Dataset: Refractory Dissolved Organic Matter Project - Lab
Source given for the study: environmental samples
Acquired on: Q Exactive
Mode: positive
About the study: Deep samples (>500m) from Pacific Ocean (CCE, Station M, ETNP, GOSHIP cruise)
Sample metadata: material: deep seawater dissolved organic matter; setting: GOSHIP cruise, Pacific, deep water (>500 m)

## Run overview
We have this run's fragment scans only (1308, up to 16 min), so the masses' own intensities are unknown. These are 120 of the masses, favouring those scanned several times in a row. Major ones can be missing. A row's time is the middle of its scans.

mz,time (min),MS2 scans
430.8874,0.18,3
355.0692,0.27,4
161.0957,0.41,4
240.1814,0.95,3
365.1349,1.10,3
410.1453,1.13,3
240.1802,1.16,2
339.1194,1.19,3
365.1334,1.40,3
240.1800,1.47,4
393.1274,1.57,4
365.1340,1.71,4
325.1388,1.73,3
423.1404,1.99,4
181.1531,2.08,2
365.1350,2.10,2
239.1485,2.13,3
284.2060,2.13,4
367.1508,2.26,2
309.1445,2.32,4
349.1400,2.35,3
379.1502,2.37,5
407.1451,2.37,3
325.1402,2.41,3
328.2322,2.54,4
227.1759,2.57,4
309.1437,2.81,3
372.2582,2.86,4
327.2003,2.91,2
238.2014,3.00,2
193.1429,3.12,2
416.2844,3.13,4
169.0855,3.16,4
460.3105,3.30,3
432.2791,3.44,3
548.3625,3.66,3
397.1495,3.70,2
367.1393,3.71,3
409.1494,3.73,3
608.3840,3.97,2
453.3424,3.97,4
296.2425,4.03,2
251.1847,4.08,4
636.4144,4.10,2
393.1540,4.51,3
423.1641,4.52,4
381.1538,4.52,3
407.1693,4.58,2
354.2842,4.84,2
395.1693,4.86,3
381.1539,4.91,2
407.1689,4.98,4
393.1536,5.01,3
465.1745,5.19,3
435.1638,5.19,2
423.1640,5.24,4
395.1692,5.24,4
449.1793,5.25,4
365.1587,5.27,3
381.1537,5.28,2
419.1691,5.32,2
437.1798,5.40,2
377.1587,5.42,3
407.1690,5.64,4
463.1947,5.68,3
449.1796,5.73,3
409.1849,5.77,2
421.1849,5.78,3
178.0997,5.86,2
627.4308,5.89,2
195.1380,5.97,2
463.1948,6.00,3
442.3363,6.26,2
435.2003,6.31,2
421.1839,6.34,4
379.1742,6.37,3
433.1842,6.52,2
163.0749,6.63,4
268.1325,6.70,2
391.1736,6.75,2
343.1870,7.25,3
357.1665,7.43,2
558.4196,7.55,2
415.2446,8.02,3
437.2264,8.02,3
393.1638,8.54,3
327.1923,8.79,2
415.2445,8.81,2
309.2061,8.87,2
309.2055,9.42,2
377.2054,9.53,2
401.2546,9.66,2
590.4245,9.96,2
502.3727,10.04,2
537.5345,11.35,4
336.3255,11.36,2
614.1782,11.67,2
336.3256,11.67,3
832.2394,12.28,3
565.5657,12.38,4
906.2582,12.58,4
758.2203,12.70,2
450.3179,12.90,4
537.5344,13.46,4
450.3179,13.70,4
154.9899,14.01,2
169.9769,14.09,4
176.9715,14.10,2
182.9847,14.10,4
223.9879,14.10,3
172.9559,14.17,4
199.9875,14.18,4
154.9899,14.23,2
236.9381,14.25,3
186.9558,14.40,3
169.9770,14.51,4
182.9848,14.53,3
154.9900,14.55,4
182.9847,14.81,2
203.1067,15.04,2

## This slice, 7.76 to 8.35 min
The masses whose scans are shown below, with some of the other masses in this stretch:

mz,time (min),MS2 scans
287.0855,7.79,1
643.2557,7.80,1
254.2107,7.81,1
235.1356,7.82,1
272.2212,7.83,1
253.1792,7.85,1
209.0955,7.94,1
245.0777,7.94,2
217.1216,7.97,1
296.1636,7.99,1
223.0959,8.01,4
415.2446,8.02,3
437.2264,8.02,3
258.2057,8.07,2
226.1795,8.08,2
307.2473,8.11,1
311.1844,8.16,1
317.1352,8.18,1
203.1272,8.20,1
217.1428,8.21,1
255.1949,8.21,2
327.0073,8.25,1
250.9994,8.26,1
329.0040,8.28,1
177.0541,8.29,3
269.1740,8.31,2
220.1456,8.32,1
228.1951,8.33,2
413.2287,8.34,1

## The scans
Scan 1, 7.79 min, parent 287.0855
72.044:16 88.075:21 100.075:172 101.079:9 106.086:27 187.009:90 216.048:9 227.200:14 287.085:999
Low-mass fragments fit 106.086 C4H12NO2+, 100.075 C5H10NO+, 88.075 C4H10NO+, 72.044 C3H6NO+.

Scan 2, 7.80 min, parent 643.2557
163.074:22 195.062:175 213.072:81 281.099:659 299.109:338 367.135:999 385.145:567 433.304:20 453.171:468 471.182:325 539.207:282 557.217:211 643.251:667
[M+Na]+ of C28H44O15, probably CC(O)CC(=O)OC(C)CC(=O)OC(C)CC(=O)OC(C)CC(=O)OC(C)CC(=O)OC(C)CC(=O)OC(C)CC(=O)O. Class: Carboxylic acids and derivatives.
Peaks:
- m/z 643.251 C28H44NaO15+ precursor
- m/z 557.217 C24H38NaO13+
- m/z 539.207 C24H36NaO12+
- m/z 471.182 C20H32NaO11+
- m/z 453.171 C20H30NaO10+
- m/z 385.145 C16H26NaO9+
- m/z 367.135 C16H24NaO8+
- m/z 299.109 C12H20NaO7+
- m/z 281.099 C12H18NaO6+
- m/z 213.072 C8H14NaO5+
- m/z 195.062 C8H12NaO4+
Candidates for C28H44O15 [M+Na]+, with the chance of each:
- CC(O)CC(=O)OC(C)CC(=O)OC(C)CC(=O)OC(C)CC(=O)OC(C)CC(=O)OC(C)CC(=O)OC(C)CC(=O)O: 0.79
- none of these: 0.21

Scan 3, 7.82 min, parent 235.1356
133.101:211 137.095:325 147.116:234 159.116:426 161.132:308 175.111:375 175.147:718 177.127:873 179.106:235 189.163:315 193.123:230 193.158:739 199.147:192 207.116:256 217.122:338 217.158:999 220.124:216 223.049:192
Unknown.

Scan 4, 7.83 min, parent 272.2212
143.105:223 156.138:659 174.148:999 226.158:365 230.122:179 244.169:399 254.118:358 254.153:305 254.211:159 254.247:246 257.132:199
The ion is C15H30NO3+.

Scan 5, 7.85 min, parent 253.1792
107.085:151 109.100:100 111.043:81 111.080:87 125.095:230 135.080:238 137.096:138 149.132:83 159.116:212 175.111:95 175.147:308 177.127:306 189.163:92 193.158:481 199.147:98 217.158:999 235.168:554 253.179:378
Level 3: related to the [M+H-H2O]+ ion of 5-hydroxyculmorin, CC1(C)C(O)CCC2(C)C3C(O)CC2(C)C(O)C31, with +O (+15.9949 Da). Ion formula C15H25O3+. The link is tentative.
Peaks:
- m/z 253.179 C15H25O3+ precursor
- m/z 235.168 C15H23O2+
- m/z 217.158 C15H21O+
- m/z 193.158 C13H21O+
- m/z 177.127 C12H17O+
- m/z 175.147 C13H19+
- m/z 175.111 C12H15O+
- m/z 159.116 C12H15+
- m/z 149.132 C11H17+
- m/z 137.096 C9H13O+
- m/z 135.080 C9H11O+
- m/z 125.095 C8H13O+
- m/z 111.080 C7H11O+
- m/z 111.043 C6H7O2+
- m/z 109.100 C8H13+
- m/z 107.085 C8H11+

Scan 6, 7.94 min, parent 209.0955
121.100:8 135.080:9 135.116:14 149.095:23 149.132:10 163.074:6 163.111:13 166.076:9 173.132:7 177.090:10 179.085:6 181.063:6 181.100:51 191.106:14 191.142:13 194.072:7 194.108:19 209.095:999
Ion formula probably C15H13O+.

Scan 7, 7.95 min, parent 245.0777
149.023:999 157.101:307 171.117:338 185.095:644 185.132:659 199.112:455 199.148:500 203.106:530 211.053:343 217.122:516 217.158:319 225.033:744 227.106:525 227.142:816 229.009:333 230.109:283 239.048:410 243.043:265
The ion is C12H14NaO4+. A better scan would help confirm this.

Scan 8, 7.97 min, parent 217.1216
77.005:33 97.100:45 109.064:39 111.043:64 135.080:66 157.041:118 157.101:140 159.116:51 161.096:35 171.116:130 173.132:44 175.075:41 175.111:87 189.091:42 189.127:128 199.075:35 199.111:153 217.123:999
The ion is C14H17O2+.
Peaks:
- m/z 217.123 C14H17O2+ precursor
- m/z 199.111 C14H15O+
- m/z 189.127 C13H17O+
- m/z 189.091 C12H13O2+
- m/z 175.111 C12H15O+
- m/z 175.075 C11H11O2+
- m/z 173.132 C13H17+
- m/z 171.116 C13H15+
- m/z 161.096 C11H13O+
- m/z 159.116 C12H15+
- m/z 157.101 C12H13+
- m/z 135.080 C9H11O+
- m/z 111.043 C6H7O2+
- m/z 109.064 C7H9O+
- m/z 97.100 C7H13+

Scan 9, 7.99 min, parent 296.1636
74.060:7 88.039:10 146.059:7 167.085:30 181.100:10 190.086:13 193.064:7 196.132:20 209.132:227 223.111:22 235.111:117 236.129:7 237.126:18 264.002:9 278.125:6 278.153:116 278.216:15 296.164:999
The ion is C19H22NO2+. Class: Isoindoles and derivatives.
Peaks:
- m/z 296.164 C19H22NO2+ precursor
- m/z 278.153 C19H20NO+
- m/z 237.126 C17H17O+
- m/z 235.111 C17H15O+
- m/z 223.111 C16H15O+
- m/z 209.132 C16H17+
- m/z 196.132 C11H18NO2+
- m/z 190.086 C11H12NO2+
- m/z 181.100 C14H13+
- m/z 167.085 C13H11+
- m/z 88.039 C3H6NO2+

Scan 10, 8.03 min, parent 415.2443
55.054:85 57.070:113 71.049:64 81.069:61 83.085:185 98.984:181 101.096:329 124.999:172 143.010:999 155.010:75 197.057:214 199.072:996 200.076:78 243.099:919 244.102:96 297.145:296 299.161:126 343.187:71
C18H40O8P+; most likely C18H39O8P as [M+H]+. No structure assigned. Class: Organic phosphoric acids and derivatives.
Peaks:
- m/z 343.187 C14H32O7P+
- m/z 299.161 C12H28O6P+
- m/z 297.145 C12H26O6P+
- m/z 243.099 C8H20O6P+
- m/z 199.072 C6H16O5P+
- m/z 197.057 C6H14O5P+
- m/z 155.010 C3H8O5P+
- m/z 143.010 C2H8O5P+
- m/z 124.999 C2H6O4P+
- m/z 101.096 C6H13O+
- m/z 98.984 H4O4P+
- m/z 83.085 C6H11+
- m/z 81.069 C6H9+
- m/z 71.049 C4H7O+
- m/z 57.070 C4H9+
- m/z 55.054 C4H7+

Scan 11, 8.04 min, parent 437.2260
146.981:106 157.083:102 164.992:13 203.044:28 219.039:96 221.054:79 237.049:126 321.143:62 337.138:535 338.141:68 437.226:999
Elutes with scan 10, and together they fit one molecule, C18H39O8P, as [M+H]+ there and [M+Na]+ here. That would make the ion C18H39NaO8P+.
Peaks:
- m/z 437.226 C18H39NaO8P+ precursor
- m/z 337.138 C12H27NaO7P+
- m/z 321.143 C12H27NaO6P+
- m/z 237.049 C6H15NaO6P+
- m/z 221.054 C6H15NaO5P+
- m/z 219.039 C6H13NaO5P+
- m/z 203.044 C6H13NaO4P+
- m/z 157.083 C6H14NaO3+
- m/z 146.981 C2H5NaO4P+
Candidates for C18H39O8P [M+Na]+, with the chance of each:
- bis(2-butoxyethyl) 2-(4-hydroxybutoxy)ethyl phosphate, CCCCOCCOP(=O)(OCCOCCCC)OCCOCCCCO: 0.36
- bis(2-butoxyethyl) 2-(3-hydroxybutoxy)ethyl phosphate, CCCCOCCOP(=O)(OCCOCCCC)OCCOCCC(C)O: 0.25
- bis(2-butoxyethyl) 2-(2-hydroxybutoxy)ethyl phosphate, CCCCOCCOP(=O)(OCCOCCCC)OCCOCC(O)CC (in silico): 0.04
- none of these: 0.35

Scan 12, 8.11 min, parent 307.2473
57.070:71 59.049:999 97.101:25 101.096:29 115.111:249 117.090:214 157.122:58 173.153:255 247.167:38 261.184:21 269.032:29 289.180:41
C16H35O5+; most likely C16H34O5 as [M+H]+. No structure assigned. Class: Organooxygen compounds.
Peaks:
- m/z 173.153 C10H21O2+
- m/z 157.122 C9H17O2+
- m/z 117.090 C6H13O2+
- m/z 115.111 C7H15O+
- m/z 59.049 C3H7O+
- m/z 57.070 C4H9+
Candidates for C16H34O5 [M+H]+, with the chance of each:
- 3-[3-[3-(3-butoxypropoxy)propoxy]propoxy]propan-1-ol, CCCCOCCCOCCCOCCCOCCCO: 0.23
- CCCCOCC(C)OCC(C)OCC(C)OCC(C)O: 0.13
- none of these: 0.64

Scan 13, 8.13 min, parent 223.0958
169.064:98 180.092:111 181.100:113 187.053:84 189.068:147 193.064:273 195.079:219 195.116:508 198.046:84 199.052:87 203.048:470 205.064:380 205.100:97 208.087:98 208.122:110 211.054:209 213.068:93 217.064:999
The ion is C12H15O4+. A better scan would help confirm this.

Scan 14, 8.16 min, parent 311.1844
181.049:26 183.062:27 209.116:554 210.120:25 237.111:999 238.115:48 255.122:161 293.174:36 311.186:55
C17H27O5+; most likely C17H26O5 as [M+H]+. No structure assigned.
Peaks:
- m/z 311.186 C17H27O5+ precursor
- m/z 255.122 C13H19O5+
- m/z 237.111 C13H17O4+
- m/z 209.116 C12H17O3+

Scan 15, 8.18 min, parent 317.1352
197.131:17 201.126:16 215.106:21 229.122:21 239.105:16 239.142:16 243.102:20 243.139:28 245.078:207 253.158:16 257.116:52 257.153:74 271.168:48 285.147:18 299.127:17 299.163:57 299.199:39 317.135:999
Ion formula probably C16H22NaO5+.
Peaks:
- m/z 317.135 C16H22NaO5+ precursor
- m/z 257.116 C16H17O3+
- m/z 245.078 C12H14NaO4+
- m/z 239.105 C16H15O2+
- m/z 229.122 C15H17O2+
- m/z 215.106 C14H15O2+
- m/z 201.126 C14H17O+
- m/z 197.131 C15H17+

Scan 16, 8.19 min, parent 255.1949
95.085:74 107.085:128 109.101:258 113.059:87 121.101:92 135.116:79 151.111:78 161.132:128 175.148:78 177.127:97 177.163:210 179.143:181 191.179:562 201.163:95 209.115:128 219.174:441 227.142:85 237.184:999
The ion is C15H27O3+.
Peaks:
- m/z 237.184 C15H25O2+
- m/z 219.174 C15H23O+
- m/z 201.163 C15H21+
- m/z 191.179 C14H23+
- m/z 179.143 C12H19O+
- m/z 177.163 C13H21+
- m/z 177.127 C12H17O+
- m/z 175.148 C13H19+
- m/z 161.132 C12H17+
- m/z 151.111 C10H15O+
- m/z 135.116 C10H15+
- m/z 121.101 C9H13+
- m/z 113.059 C6H9O2+
- m/z 109.101 C8H13+
- m/z 107.085 C8H11+
- m/z 95.085 C7H11+

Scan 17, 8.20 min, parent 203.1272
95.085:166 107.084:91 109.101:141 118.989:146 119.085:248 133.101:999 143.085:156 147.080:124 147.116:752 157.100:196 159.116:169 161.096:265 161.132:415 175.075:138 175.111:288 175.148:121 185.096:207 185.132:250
Ion formula probably C10H19O4+. May be an in-source fragment.

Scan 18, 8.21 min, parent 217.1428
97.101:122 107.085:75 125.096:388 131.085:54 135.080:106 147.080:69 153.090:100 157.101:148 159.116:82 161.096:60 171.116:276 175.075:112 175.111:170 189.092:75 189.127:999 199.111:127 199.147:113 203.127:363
C11H21O4+; most likely C11H20O4 as [M+H]+. No structure assigned.

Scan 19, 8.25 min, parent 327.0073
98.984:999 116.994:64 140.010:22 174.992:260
Ion formula probably C9H19Cl3O4P+.
Candidates for C9H18Cl3O4P [M+H]+, with the chance of each:
- Tris(2-chloropropyl) phosphate, CC(Cl)COP(=O)(OCC(C)Cl)OCC(C)Cl: 0.38
- Tris(1-chloro-2-propyl)phosphate, CC(CCl)OP(=O)(OC(C)CCl)OC(C)CCl: 0.17
- bis(1-chloropropan-2-yl) 2-chloropropyl phosphate, CC(Cl)COP(=O)(OC(C)CCl)OC(C)CCl: 0.06
- 1-chloropropan-2-yl bis(2-chloropropyl) phosphate, CC(Cl)COP(=O)(OCC(C)Cl)OC(C)CCl: 0.04
- Tris(3-chloropropyl) phosphate, O=P(OCCCCl)(OCCCCl)OCCCCl: 0.04
- none of these: 0.31

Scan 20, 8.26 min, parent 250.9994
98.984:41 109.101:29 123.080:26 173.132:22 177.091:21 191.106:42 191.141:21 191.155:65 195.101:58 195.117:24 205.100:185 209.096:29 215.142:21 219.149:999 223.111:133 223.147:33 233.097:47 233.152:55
The ion is C6H14Cl2O4P+. A better scan would help confirm this.

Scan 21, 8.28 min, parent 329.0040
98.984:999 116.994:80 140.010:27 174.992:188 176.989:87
Ion formula probably C9H19Cl3O4P+. The selected precursor is its M+2 isotope peak.

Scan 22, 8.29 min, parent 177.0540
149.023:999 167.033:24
Tentatively Monoethyl phthalate, CCOC(=O)c1ccccc1C(=O)O (C10H10O4, [M+H-H2O]+).
Peaks:
- m/z 149.023 C8H5O3+
Candidates for C10H10O4 [M+H-H2O]+, with the chance of each:
- Monoethyl phthalate, CCOC(=O)c1ccccc1C(=O)O: 0.57
- none of these: 0.43

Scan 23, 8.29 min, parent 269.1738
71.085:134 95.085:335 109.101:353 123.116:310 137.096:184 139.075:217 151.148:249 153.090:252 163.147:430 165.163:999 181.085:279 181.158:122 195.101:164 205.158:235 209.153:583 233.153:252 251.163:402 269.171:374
The ion is C15H25O4+.
Peaks:
- m/z 269.171 C15H25O4+ precursor
- m/z 251.163 C15H23O3+
- m/z 233.153 C15H21O2+
- m/z 209.153 C13H21O2+
- m/z 205.158 C14H21O+
- m/z 195.101 C11H15O3+
- m/z 181.158 C12H21O+
- m/z 181.085 C10H13O3+
- m/z 165.163 C12H21+
- m/z 163.147 C12H19+
- m/z 153.090 C9H13O2+
- m/z 151.148 C11H19+
- m/z 139.075 C8H11O2+
- m/z 137.096 C9H13O+
- m/z 123.116 C9H15+
- m/z 109.101 C8H13+
- m/z 95.085 C7H11+
- m/z 71.085 C5H11+

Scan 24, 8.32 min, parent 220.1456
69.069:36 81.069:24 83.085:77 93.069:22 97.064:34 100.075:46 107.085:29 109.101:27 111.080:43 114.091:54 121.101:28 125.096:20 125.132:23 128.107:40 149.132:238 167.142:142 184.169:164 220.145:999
Ion formula probably C11H23ClNO+.
Peaks:
- m/z 220.145 C11H23ClNO+ precursor
- m/z 184.169 C11H22NO+
- m/z 128.107 C7H14NO+
- m/z 125.132 C9H17+
- m/z 114.091 C6H12NO+
- m/z 111.080 C7H11O+
- m/z 109.101 C8H13+
- m/z 107.085 C8H11+
- m/z 100.075 C5H10NO+
- m/z 97.064 C6H9O+
- m/z 93.069 C7H9+
- m/z 83.085 C6H11+
- m/z 81.069 C6H9+
- m/z 69.069 C5H9+

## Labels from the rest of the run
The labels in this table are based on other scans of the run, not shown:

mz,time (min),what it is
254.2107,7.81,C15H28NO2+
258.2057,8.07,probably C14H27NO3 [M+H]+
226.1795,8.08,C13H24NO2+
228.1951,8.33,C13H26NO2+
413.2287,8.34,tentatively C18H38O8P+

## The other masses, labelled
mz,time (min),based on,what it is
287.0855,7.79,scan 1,unknown
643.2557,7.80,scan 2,"likely CC(O)CC(=O)OC(C)CC(=O)OC(C)CC(=O)OC(C)CC(=O)OC(C)CC(=O)OC(C)CC(=O)OC(C)CC(=O)O, C28H44O15 [M+Na]+, usually a lab contaminant"
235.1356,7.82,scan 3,unknown
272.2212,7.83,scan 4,probably C15H30NO3+
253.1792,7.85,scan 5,C15H25O3+
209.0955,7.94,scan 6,tentatively C15H13O+
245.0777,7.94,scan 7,probably C12H14NaO4+
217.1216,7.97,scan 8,C14H17O2+
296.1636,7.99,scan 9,C19H22NO2+
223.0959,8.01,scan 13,probably C12H15O4+
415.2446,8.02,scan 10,probably C18H39O8P [M+H]+
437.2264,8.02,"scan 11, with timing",probably [M+Na]+ of the molecule that gives 415.2446 (C18H39O8P)
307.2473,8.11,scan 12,probably C16H34O5 [M+H]+
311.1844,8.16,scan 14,probably C17H26O5 [M+H]+
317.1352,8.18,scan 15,tentatively C16H22NaO5+
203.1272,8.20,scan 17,tentatively C10H19O4+
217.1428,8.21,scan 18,probably C11H20O4 [M+H]+
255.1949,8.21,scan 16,C15H27O3+
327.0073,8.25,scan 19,tentatively C9H19Cl3O4P+
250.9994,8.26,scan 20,probably C6H14Cl2O4P+
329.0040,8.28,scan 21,perhaps an isotope peak of C9H19Cl3O4P+
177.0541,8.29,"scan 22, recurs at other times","tentatively Monoethyl phthalate, C10H10O4 [M+H-H2O]+, usually a lab contaminant (perhaps background, or a peak's tail)"
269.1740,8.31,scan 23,C15H25O4+
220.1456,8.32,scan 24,tentatively C11H23ClNO+

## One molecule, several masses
- At 8.02 min, 2 masses probably come from one molecule, C18H39O8P: 415.2446 [M+H]+ and 437.2264 [M+Na]+.